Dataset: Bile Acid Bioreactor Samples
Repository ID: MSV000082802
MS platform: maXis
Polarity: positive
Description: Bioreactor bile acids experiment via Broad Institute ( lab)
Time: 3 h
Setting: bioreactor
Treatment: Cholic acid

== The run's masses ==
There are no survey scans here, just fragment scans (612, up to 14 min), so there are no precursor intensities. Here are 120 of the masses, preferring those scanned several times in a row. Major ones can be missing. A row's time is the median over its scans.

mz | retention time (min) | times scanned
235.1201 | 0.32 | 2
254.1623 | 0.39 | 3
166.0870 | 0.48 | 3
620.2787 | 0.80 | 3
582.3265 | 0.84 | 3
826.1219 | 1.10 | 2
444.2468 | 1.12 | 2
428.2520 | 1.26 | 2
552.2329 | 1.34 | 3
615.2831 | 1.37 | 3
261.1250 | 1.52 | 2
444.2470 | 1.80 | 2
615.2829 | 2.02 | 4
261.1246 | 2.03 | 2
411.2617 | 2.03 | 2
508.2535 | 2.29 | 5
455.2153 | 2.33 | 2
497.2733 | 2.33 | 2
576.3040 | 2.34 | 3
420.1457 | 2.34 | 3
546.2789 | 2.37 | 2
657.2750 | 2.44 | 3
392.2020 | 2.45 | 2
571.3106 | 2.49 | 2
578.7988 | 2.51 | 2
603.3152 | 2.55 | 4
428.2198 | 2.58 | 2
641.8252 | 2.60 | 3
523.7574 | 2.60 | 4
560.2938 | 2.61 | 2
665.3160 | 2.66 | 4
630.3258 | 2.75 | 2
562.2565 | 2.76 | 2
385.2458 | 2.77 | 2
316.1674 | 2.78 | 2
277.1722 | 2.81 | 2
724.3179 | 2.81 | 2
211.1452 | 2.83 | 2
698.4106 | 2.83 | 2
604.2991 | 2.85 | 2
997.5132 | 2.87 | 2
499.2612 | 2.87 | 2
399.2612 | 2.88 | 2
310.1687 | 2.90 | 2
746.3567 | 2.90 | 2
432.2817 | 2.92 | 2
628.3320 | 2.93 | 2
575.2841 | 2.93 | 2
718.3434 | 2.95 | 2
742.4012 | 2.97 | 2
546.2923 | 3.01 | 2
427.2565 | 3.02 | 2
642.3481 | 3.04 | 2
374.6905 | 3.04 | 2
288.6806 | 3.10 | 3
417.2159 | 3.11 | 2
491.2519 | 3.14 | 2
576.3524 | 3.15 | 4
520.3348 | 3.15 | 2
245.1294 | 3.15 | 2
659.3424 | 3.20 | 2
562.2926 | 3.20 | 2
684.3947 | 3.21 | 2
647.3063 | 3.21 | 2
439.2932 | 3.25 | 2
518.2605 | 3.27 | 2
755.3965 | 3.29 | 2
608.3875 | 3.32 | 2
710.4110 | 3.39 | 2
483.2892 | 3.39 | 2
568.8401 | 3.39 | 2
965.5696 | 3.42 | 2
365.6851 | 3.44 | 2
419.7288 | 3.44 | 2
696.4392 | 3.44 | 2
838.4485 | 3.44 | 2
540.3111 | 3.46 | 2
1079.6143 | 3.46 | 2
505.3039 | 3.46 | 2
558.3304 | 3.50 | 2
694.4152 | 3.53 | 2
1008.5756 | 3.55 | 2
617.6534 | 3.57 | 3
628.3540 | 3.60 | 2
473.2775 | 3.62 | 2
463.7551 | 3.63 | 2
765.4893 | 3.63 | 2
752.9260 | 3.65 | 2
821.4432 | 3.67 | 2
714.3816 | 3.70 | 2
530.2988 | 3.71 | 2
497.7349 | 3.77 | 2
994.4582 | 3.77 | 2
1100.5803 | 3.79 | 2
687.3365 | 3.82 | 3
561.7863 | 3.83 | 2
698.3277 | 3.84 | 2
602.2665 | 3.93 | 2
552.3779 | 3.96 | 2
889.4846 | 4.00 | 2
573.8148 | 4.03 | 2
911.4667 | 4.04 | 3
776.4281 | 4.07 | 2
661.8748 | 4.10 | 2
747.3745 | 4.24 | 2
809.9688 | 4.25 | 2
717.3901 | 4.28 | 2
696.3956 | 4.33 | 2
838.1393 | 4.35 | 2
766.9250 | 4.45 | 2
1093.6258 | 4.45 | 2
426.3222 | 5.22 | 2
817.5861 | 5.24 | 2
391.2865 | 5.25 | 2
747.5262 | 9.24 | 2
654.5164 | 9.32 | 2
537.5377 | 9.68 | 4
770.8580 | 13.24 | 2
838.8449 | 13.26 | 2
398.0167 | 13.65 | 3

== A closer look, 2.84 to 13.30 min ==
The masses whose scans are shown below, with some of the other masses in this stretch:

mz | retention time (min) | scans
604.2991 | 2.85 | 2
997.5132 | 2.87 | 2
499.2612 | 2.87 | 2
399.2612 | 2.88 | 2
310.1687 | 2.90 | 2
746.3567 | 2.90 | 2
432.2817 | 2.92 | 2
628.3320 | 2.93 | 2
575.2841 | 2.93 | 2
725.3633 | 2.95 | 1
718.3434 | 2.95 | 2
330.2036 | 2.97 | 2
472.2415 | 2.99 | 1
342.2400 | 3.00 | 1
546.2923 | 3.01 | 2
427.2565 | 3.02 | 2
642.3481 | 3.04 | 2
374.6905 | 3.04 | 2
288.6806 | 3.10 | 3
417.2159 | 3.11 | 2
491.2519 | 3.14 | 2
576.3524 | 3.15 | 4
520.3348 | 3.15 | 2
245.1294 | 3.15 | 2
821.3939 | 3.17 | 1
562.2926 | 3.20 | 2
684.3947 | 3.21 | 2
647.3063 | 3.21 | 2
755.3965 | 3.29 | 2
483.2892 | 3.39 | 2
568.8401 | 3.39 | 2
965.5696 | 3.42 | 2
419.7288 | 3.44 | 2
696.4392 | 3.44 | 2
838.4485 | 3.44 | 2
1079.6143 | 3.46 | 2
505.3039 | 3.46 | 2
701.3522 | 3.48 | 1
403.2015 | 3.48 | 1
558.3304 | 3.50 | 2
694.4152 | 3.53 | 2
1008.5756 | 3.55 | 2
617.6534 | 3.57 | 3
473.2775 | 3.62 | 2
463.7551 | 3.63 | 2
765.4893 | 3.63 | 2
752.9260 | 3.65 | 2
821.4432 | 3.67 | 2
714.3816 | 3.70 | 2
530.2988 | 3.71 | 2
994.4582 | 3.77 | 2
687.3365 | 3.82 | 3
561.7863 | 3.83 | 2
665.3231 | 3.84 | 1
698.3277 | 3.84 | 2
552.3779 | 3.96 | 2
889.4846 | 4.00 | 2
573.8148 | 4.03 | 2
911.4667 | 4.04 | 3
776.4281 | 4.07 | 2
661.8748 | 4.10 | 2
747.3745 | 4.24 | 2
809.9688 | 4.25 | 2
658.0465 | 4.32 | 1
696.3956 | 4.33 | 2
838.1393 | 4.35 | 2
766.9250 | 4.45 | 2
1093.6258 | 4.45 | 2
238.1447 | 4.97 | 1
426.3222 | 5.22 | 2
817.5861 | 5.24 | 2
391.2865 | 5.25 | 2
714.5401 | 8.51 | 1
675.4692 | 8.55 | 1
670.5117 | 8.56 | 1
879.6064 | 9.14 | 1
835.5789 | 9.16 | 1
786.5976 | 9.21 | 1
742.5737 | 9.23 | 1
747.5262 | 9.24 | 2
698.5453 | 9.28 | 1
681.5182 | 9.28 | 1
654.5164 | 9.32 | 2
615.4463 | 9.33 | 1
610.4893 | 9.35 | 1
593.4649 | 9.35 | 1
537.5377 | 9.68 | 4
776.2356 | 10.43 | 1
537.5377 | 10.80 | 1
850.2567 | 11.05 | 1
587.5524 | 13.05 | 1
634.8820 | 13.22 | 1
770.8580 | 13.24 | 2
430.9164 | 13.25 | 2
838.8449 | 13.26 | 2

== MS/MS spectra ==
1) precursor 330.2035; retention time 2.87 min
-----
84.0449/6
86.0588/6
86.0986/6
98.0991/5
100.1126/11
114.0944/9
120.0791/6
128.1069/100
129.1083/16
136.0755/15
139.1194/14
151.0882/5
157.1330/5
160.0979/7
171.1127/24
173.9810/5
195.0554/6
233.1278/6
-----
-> Best ion formula, uncertain: C15H28N3O5+. This spectrum alone may not be enough to confirm it. (p = 0.62)

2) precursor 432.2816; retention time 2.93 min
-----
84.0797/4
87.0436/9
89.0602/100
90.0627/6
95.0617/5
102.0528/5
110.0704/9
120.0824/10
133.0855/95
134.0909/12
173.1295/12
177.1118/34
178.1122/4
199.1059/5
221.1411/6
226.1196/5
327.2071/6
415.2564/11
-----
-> Likely Nonaethylene glycol, OCCOCCOCCOCCOCCOCCOCCOCCOCCO (C18H38O10, [M+NH4]+). (p = 0.83). Likely class: Organooxygen compounds.
Chance of each structure for C18H38O10 [M+NH4]+:
- Nonaethylene glycol, OCCOCCOCCOCCOCCOCCOCCOCCOCCO, p=83%
- other, p=17%

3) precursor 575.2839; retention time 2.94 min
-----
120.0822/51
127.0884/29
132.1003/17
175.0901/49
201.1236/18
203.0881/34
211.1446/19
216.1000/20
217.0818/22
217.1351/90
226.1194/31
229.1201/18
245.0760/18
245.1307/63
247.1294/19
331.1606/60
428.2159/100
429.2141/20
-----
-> Assigned product ions: 226.1194 C10H16N3O3+, 217.1351 C13H17N2O+, 127.0884 C6H11N2O+, 120.0822 C8H10N+. [M+H]+ of C27H38N6O8; a weak lead is NC(=O)CCC(NC(=O)C1CCCN1C(=O)C1CCCN1C(=O)C(N)Cc1ccccc1)C(=O)NC(CO)C(=O)O or something close to it. (p = 0.51). Likely class: Polypeptides.
Chance of each structure for C27H38N6O8 [M+H]+:
- NC(=O)CCC(NC(=O)C1CCCN1C(=O)C1CCCN1C(=O)C(N)Cc1ccccc1)C(=O)NC(CO)C(=O)O, p=35%
- CC(NC(=O)CNC(=O)C1CCCN1C(=O)C1CCCN1C(=O)C(N)Cc1ccccc1)C(=O)NC(CO)C(=O)O (in silico), p=5%
- other, p=60%

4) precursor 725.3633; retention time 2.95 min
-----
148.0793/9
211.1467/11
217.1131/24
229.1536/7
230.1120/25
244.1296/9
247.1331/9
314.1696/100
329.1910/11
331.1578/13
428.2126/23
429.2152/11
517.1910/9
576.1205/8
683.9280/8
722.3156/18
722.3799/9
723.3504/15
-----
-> Best ion formula, uncertain: C33H53N6O12+. This ion alone may not settle the call. (p = 0.56)

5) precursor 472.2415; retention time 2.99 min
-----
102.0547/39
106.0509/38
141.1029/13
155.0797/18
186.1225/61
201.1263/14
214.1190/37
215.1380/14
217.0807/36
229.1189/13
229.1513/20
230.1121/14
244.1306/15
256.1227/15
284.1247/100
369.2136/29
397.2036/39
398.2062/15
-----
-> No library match. No confident formula. Low-mass fragments fit 102.0547 C4H8NO2+.

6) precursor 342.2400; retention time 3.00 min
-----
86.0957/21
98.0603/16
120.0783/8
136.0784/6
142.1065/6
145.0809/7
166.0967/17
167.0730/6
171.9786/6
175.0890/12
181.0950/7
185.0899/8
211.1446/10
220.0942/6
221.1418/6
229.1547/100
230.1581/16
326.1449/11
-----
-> Assigned product ions: 229.1547 C11H21N2O3+, 211.1446 C11H19N2O2+, 166.0967 C8H12N3O+, 98.0603 C5H8NO+, 86.0957 C5H12N+. [M+H]+ of C17H31N3O4; a weak lead is diprotin A, CCC(C)C(N)C(=O)N1CCCC1C(=O)NC(C(=O)O)C(C)CC or something close to it. (p = 0.57). Likely class: Carboxylic acids and derivatives.
Chance of each structure for C17H31N3O4 [M+H]+:
- diprotin A, CCC(C)C(N)C(=O)N1CCCC1C(=O)NC(C(=O)O)C(C)CC, p=34%
- Ile-Pro-Leu, CCC(C)C(N)C(=O)N1CCCC1C(=O)NC(CC(C)C)C(=O)O, p=3%
- other, p=63%

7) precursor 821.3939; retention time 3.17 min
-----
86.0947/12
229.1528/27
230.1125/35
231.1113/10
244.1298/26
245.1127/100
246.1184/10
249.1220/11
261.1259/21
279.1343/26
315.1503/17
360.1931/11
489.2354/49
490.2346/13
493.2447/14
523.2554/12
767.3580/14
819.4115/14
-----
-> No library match. No confident formula. Neutral losses: 3 H2O to 767.3580. Low-mass fragments fit 86.0947 C5H12N+.

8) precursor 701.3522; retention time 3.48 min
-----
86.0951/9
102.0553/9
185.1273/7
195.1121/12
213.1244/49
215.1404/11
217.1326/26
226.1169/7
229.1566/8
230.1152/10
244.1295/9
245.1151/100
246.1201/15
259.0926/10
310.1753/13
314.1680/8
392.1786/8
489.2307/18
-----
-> Assigned product ions: 217.1326 C13H17N2O+, 215.1404 C10H19N2O3+, 213.1244 C10H17N2O3+, 195.1121 C10H15N2O2+. Best ion formula, uncertain: C34H49N6O10+. (p = 0.70)

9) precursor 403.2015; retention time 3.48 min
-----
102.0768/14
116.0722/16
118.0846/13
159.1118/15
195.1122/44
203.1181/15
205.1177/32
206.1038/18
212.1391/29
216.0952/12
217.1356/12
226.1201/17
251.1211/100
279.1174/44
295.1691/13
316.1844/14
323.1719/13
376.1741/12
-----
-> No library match. No confident formula. Low-mass fragments fit 118.0846 C5H12NO2+, 116.0722 C5H10NO2+.

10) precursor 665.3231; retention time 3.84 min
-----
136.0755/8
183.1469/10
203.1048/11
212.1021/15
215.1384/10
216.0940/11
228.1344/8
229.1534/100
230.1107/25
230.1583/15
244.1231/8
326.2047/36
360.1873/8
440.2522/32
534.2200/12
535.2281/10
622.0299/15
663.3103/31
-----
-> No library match. No confident formula.

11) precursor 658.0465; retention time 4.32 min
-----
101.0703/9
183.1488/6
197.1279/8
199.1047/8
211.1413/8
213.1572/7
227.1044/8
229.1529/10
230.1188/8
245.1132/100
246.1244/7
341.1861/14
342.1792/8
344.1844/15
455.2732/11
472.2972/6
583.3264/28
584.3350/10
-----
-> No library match. No confident formula. Low-mass fragments fit 101.0703 C4H9N2O+.

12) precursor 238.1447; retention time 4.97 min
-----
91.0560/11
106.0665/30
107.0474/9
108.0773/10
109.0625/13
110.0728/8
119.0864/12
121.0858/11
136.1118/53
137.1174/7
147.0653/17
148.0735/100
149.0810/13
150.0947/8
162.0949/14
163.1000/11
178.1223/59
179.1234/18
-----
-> Assigned product ions: 178.1223 C11H16NO+, 136.1118 C9H14N+, 119.0864 C9H11+, 106.0665 C7H8N+. C13H20NO3+; most likely C13H19NO3 as [M+H]+. No structure assigned. (p = 0.93)

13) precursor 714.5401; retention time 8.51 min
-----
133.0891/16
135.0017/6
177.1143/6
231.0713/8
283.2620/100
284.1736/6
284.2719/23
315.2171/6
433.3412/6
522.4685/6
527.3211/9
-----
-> Assigned ions: 315.2171 C17H31O5+, 284.1736 C11H26NO7+, 283.2620 C18H35O2+, 231.0713 C6H15O9+. [M+NH4]+ of C36H72O12; probably CCCCCCCCCCCCCCCC(=O)OCCOCCOCCOCCOCCOCCOCCOCCOCCOCCO or a near isomer. (p = 0.71) Likely class: Fatty Acyls.

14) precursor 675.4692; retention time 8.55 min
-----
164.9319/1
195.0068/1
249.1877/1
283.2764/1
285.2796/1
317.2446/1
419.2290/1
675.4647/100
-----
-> [M+Na]+ of C34H68O11; a weak lead is CCCCCCCCCCCCCCCC(=O)OCCOCCOCCOCCOCCOCCOCCOCCOCCO or something close to it. (p = 0.65) Likely class: Fatty Acyls. This ion alone may not settle the call.

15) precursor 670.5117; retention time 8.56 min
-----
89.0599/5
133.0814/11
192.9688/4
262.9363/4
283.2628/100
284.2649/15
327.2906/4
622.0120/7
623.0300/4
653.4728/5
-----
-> Comes out with scan 14, and the two masses fit one molecule, C34H68O11, as [M+Na]+ there and [M+NH4]+ here. Fragment formulas: 327.2906 C20H39O3+, 283.2628 C18H35O2+, 89.0599 C4H9O2+. [M+NH4]+ of C34H68O11; a weak lead is CCCCCCCCCCCCCCCC(=O)OCCOCCOCCOCCOCCOCCOCCOCCOCCO or something close to it. (p = 0.69) Likely class: Fatty Acyls.

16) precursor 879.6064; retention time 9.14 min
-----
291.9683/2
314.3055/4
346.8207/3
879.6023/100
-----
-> Best ion formula, uncertain: C44H88NaO15+. This ion alone may not settle the call.

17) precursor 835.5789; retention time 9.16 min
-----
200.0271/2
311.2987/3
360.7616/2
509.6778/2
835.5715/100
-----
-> Ion formula C42H84NaO14+; adduct and structure open. This ion alone may not settle the call.

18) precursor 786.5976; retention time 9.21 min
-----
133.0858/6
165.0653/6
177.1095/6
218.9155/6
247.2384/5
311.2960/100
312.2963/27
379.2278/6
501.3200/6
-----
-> Assigned product ions: 379.2278 C25H31O3+, 311.2960 C20H39O2+, 133.0858 C6H13O3+. [M+NH4]+ of C40H80O13; a weak lead is CCCCCCCCCCCCCCCCCC(=O)OCCOCCOCCOCCOCCOCCOCCOCCOCCOCCOCCO or something close to it. (p = 0.65)

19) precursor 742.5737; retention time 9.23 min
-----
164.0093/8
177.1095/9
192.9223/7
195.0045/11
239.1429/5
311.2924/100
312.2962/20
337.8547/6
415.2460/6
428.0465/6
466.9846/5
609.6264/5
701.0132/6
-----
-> [M+NH4]+ of C38H76O12; a weak lead is CCCCCCCCCCCCCCCCCC(=O)OCCOCCOCCOCCOCCOCCOCCOCCOCCOCCO or something close to it. (p = 0.64) Likely class: Fatty Acyls.

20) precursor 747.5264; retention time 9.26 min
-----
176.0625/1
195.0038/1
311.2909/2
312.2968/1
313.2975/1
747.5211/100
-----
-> Elutes with scan 19, and together they fit one molecule, C38H76O12, as [M+NH4]+ there and [M+Na]+ here. So this ion is probably C38H76NaO12+.
Chance of each structure for C38H76O12 [M+Na]+:
- CCCCCCCCCCCCCCCCCC(=O)OCCOCCOCCOCCOCCOCCOCCOCCOCCOCCO, p=26%
- other, p=74%

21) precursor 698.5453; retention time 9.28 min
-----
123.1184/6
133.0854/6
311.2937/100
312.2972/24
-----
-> Fragment formulas: 311.2937 C20H39O2+, 133.0854 C6H13O3+, 123.1184 C9H15+. [M+NH4]+ of C36H72O11; a weak lead is CCCCCCCCCCCCCCCCCC(=O)OCCOCCOCCOCCOCCOCCOCCOCCOCCO or something close to it. (p = 0.67) Likely class: Fatty Acyls.

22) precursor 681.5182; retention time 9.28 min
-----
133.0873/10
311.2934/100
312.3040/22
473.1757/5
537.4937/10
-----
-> Appears at about the same time as scan 21, and together they fit one molecule, C36H72O11, as [M+NH4]+ there and [M+H]+ here. Peaks explained: 311.2934 C20H39O2+, 133.0873 C6H13O3+. [M+H]+ of C36H72O11; a weak lead is CCCCCCCCCCCCCCCCCC(=O)OCCOCCOCCOCCOCCOCCOCCOCCOCCO or something close to it. (p = 0.66) Likely class: Fatty Acyls.

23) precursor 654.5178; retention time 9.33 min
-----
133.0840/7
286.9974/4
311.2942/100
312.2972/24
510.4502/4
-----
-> Fragment formulas: 510.4502 C31H60NO4+, 311.2942 C20H39O2+. [M+NH4]+ of C34H68O10; probably CCCCCCCCCCCCCCCCCC(=O)OCCOCCOCCOCCOCCOCCOCCOCCO or a near isomer. (p = 0.72) Likely class: Fatty Acyls.

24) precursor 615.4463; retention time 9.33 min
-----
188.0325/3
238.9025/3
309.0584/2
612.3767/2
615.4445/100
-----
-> Ion formula C32H64NaO9+; adduct and structure open. This ion alone may not settle the call.

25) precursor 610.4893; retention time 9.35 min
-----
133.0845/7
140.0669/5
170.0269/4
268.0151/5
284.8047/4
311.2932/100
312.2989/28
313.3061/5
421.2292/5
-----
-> [M+NH4]+ of C32H64O9; a weak lead is CCCCCCCCCCCCCCCCCC(=O)OCCOCCOCCOCCOCCOCCOCCO or something close to it. (p = 0.56) Likely class: Fatty Acyls.

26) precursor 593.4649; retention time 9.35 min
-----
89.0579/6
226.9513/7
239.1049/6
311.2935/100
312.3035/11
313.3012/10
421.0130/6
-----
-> Comes out with scan 25, and the two masses fit one molecule, C32H64O9, as [M+NH4]+ there and [M+H]+ here. [M+H]+ of C32H64O9; a weak lead is CCCCCCCCCCCCCCCCCC(=O)OCCOCCOCCOCCOCCOCCOCCO or something close to it. (p = 0.66)

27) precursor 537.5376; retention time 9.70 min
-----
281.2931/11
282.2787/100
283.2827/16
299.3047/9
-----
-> [M+H]+ of C34H68N2O2; a weak lead is N-[2-(hexadecanoylamino)ethyl]hexadecanamide, CCCCCCCCCCCCCCCC(=O)NCCNC(=O)CCCCCCCCCCCCCCC or something close to it. (p = 0.68) Likely class: Fatty Acyls.

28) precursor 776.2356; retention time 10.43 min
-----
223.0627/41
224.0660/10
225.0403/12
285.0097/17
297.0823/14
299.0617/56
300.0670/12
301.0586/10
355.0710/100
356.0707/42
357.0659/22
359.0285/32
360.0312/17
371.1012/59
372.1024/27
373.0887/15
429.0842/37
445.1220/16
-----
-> Reads as siloxane background ion. (p = 0.95)

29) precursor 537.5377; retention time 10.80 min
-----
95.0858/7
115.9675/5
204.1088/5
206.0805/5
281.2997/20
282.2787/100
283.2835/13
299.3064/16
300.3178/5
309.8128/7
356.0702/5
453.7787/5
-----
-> [M+H]+ of C34H68N2O2; a weak lead is N-[2-(hexadecanoylamino)ethyl]hexadecanamide, CCCCCCCCCCCCCCCC(=O)NCCNC(=O)CCCCCCCCCCCCCCC or something close to it. (p = 0.59) Likely class: Fatty Acyls. This scan alone may not settle the call.

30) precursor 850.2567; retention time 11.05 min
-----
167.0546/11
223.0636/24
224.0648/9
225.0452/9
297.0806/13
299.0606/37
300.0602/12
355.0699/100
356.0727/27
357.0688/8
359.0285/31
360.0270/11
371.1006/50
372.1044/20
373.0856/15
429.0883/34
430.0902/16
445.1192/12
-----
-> Reads as siloxane background ion. (p = 0.95)

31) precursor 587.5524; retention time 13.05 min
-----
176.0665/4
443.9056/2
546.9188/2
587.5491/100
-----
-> Best ion formula, uncertain: C36H72N2NaO2+. This ion alone may not settle the call.

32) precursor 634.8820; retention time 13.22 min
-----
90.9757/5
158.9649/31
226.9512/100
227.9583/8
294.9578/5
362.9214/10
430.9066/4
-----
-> Reads as inorganic or metal-containing ion. (p = 0.80)

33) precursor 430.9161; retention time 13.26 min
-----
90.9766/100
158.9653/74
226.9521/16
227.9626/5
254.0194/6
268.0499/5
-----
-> Reads as salt cluster ion. (p = 0.84)

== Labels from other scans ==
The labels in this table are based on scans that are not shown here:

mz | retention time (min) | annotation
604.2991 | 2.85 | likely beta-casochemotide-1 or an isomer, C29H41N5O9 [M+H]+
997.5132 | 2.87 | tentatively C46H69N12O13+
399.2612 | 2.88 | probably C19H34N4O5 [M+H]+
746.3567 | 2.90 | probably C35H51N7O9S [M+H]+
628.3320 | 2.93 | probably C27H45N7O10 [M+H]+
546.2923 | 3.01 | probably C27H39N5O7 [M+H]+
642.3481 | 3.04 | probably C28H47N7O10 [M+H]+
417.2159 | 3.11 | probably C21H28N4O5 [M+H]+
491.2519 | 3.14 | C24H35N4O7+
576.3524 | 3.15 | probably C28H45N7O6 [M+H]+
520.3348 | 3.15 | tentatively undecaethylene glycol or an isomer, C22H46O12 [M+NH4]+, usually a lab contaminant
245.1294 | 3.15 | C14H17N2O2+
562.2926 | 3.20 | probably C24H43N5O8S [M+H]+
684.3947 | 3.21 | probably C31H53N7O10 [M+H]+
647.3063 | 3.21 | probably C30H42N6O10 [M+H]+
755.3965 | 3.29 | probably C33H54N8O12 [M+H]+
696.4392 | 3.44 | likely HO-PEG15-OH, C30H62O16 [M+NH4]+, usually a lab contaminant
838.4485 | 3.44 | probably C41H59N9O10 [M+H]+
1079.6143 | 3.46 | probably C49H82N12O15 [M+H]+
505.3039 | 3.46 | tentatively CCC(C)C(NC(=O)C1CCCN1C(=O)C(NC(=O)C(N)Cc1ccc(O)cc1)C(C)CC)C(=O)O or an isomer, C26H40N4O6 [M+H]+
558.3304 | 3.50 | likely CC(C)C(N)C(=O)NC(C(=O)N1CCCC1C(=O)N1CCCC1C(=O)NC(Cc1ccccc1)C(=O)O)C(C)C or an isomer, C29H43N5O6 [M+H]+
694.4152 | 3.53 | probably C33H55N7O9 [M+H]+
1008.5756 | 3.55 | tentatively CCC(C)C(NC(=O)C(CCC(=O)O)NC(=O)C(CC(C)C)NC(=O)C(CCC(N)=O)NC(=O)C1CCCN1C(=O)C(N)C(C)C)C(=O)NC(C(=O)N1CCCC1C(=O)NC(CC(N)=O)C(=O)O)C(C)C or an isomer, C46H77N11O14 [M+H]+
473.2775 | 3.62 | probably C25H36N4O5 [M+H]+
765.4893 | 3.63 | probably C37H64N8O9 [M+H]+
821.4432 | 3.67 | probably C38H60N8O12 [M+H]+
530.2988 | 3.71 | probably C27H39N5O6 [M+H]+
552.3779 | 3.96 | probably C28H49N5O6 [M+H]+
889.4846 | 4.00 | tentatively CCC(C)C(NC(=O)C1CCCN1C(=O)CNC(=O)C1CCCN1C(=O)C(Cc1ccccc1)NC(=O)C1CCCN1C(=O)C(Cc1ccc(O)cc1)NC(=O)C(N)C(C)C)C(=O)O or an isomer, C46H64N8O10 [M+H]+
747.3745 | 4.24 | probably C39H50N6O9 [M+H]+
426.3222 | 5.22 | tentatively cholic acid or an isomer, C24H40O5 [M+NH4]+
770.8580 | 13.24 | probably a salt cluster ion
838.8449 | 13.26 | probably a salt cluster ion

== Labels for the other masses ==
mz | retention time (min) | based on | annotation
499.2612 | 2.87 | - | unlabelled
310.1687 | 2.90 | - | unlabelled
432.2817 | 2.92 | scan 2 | likely Nonaethylene glycol, C18H38O10 [M+NH4]+, usually a lab contaminant
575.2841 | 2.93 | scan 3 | tentatively NC(=O)CCC(NC(=O)C1CCCN1C(=O)C1CCCN1C(=O)C(N)Cc1ccccc1)C(=O)NC(CO)C(=O)O or an isomer, C27H38N6O8 [M+H]+
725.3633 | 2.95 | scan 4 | tentatively C33H53N6O12+
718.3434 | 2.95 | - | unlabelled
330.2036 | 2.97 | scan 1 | tentatively C15H28N3O5+
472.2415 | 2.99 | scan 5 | unlabelled
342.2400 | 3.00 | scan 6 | tentatively diprotin A or an isomer, C17H31N3O4 [M+H]+
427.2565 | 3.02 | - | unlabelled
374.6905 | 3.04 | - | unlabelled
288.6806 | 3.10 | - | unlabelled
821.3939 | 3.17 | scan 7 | unlabelled
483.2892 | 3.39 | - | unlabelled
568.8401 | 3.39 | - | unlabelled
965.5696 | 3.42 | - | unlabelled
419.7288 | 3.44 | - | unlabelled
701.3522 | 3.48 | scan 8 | tentatively C34H49N6O10+
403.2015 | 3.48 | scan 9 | unlabelled
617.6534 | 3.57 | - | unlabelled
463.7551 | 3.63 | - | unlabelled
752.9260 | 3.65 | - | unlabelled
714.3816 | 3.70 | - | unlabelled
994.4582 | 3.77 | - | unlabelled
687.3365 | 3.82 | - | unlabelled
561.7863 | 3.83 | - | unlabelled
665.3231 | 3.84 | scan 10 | unlabelled
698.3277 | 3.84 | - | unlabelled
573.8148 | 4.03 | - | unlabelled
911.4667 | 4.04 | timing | probably [M+Na]+ of the molecule that gives 889.4846 (C46H64N8O10)
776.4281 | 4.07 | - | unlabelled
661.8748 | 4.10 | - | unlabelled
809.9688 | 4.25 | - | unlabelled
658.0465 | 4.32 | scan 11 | unlabelled
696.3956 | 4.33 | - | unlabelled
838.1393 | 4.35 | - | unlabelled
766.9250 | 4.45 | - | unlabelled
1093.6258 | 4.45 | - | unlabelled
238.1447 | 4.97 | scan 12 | probably C13H19NO3 [M+H]+
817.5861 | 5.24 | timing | probably [2M+H]+ of the molecule that gives 426.3222 (tentatively cholic acid or an isomer)
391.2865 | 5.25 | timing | probably [M+H-H2O]+ of the molecule that gives 426.3222 (tentatively cholic acid or an isomer)
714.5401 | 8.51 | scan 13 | likely CCCCCCCCCCCCCCCC(=O)OCCOCCOCCOCCOCCOCCOCCOCCOCCOCCO or an isomer, C36H72O12 [M+NH4]+, usually a lab contaminant
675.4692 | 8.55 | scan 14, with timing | probably [M+Na]+ of the molecule that gives 670.5117 (C34H68O11), usually a lab contaminant
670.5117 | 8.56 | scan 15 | tentatively CCCCCCCCCCCCCCCC(=O)OCCOCCOCCOCCOCCOCCOCCOCCOCCO or an isomer, C34H68O11 [M+NH4]+, usually a lab contaminant
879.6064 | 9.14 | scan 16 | tentatively C44H88NaO15+
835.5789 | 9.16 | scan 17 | probably C42H84NaO14+
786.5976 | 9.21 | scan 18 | tentatively CCCCCCCCCCCCCCCCCC(=O)OCCOCCOCCOCCOCCOCCOCCOCCOCCOCCOCCO or an isomer, C40H80O13 [M+NH4]+, usually a lab contaminant
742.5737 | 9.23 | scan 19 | tentatively CCCCCCCCCCCCCCCCCC(=O)OCCOCCOCCOCCOCCOCCOCCOCCOCCOCCO or an isomer, C38H76O12 [M+NH4]+, usually a lab contaminant
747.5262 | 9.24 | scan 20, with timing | probably [M+Na]+ of the molecule that gives 742.5737 (C38H76O12), usually a lab contaminant
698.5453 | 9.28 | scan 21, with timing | probably [M+NH4]+ of the molecule that gives 681.5182 (C36H72O11), usually a lab contaminant
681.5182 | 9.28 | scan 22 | tentatively CCCCCCCCCCCCCCCCCC(=O)OCCOCCOCCOCCOCCOCCOCCOCCOCCO or an isomer, C36H72O11 [M+H]+, usually a lab contaminant
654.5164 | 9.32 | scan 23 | likely CCCCCCCCCCCCCCCCCC(=O)OCCOCCOCCOCCOCCOCCOCCOCCO or an isomer, C34H68O10 [M+NH4]+, usually a lab contaminant
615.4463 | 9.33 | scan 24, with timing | probably [M+Na]+ of the molecule that gives 593.4649 (tentatively CCCCCCCCCCCCCCCCCC(=O)OCCOCCOCCOCCOCCOCCOCCO or an isomer), usually a lab contaminant
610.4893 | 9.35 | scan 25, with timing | probably [M+NH4]+ of the molecule that gives 593.4649 (tentatively CCCCCCCCCCCCCCCCCC(=O)OCCOCCOCCOCCOCCOCCOCCO or an isomer), usually a lab contaminant
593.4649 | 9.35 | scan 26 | tentatively CCCCCCCCCCCCCCCCCC(=O)OCCOCCOCCOCCOCCOCCOCCO or an isomer, C32H64O9 [M+H]+, usually a lab contaminant
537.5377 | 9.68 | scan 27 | tentatively N-[2-(hexadecanoylamino)ethyl]hexadecanamide or an isomer, C34H68N2O2 [M+H]+, usually a lab contaminant
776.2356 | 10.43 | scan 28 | probably a siloxane background ion
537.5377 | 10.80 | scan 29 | tentatively N-[2-(hexadecanoylamino)ethyl]hexadecanamide or an isomer, C34H68N2O2 [M+H]+, usually a lab contaminant
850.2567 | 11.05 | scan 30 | probably a siloxane background ion
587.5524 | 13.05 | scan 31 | tentatively C36H72N2NaO2+
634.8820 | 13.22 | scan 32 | probably an inorganic or metal-containing ion
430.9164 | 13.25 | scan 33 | probably a salt cluster ion

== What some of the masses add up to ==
- At 4.00 min, 2 masses probably come from one molecule, tentatively CCC(C)C(NC(=O)C1CCCN1C(=O)CNC(=O)C1CCCN1C(=O)C(Cc1ccccc1)NC(=O)C1CCCN1C(=O)C(Cc1ccc(O)cc1)NC(=O)C(N)C(C)C)C(=O)O or an isomer (C46H64N8O10): 889.4846 [M+H]+ and 911.4667 [M+Na]+.
- At 5.22 min, 3 masses probably come from one molecule, tentatively cholic acid or an isomer (C24H40O5): 426.3222 [M+NH4]+, 391.2865 [M+H-H2O]+ and 817.5861 [2M+H]+.
- At 8.56 min, 2 masses probably come from one molecule, tentatively CCCCCCCCCCCCCCCC(=O)OCCOCCOCCOCCOCCOCCOCCOCCOCCO or an isomer (C34H68O11), usually a lab contaminant: 670.5117 [M+NH4]+ and 675.4692 [M+Na]+.
- At 9.23 min, 2 masses probably come from one molecule, tentatively CCCCCCCCCCCCCCCCCC(=O)OCCOCCOCCOCCOCCOCCOCCOCCOCCOCCO or an isomer (C38H76O12), usually a lab contaminant: 742.5737 [M+NH4]+ and 747.5262 [M+Na]+.
- At 9.28 min, 2 masses probably come from one molecule, tentatively CCCCCCCCCCCCCCCCCC(=O)OCCOCCOCCOCCOCCOCCOCCOCCOCCO or an isomer (C36H72O11), usually a lab contaminant: 681.5182 [M+H]+ and 698.5453 [M+NH4]+.
- At 9.35 min, 3 masses probably come from one molecule, tentatively CCCCCCCCCCCCCCCCCC(=O)OCCOCCOCCOCCOCCOCCOCCO or an isomer (C32H64O9), usually a lab contaminant: 593.4649 [M+H]+, 615.4463 [M+Na]+ and 610.4893 [M+NH4]+.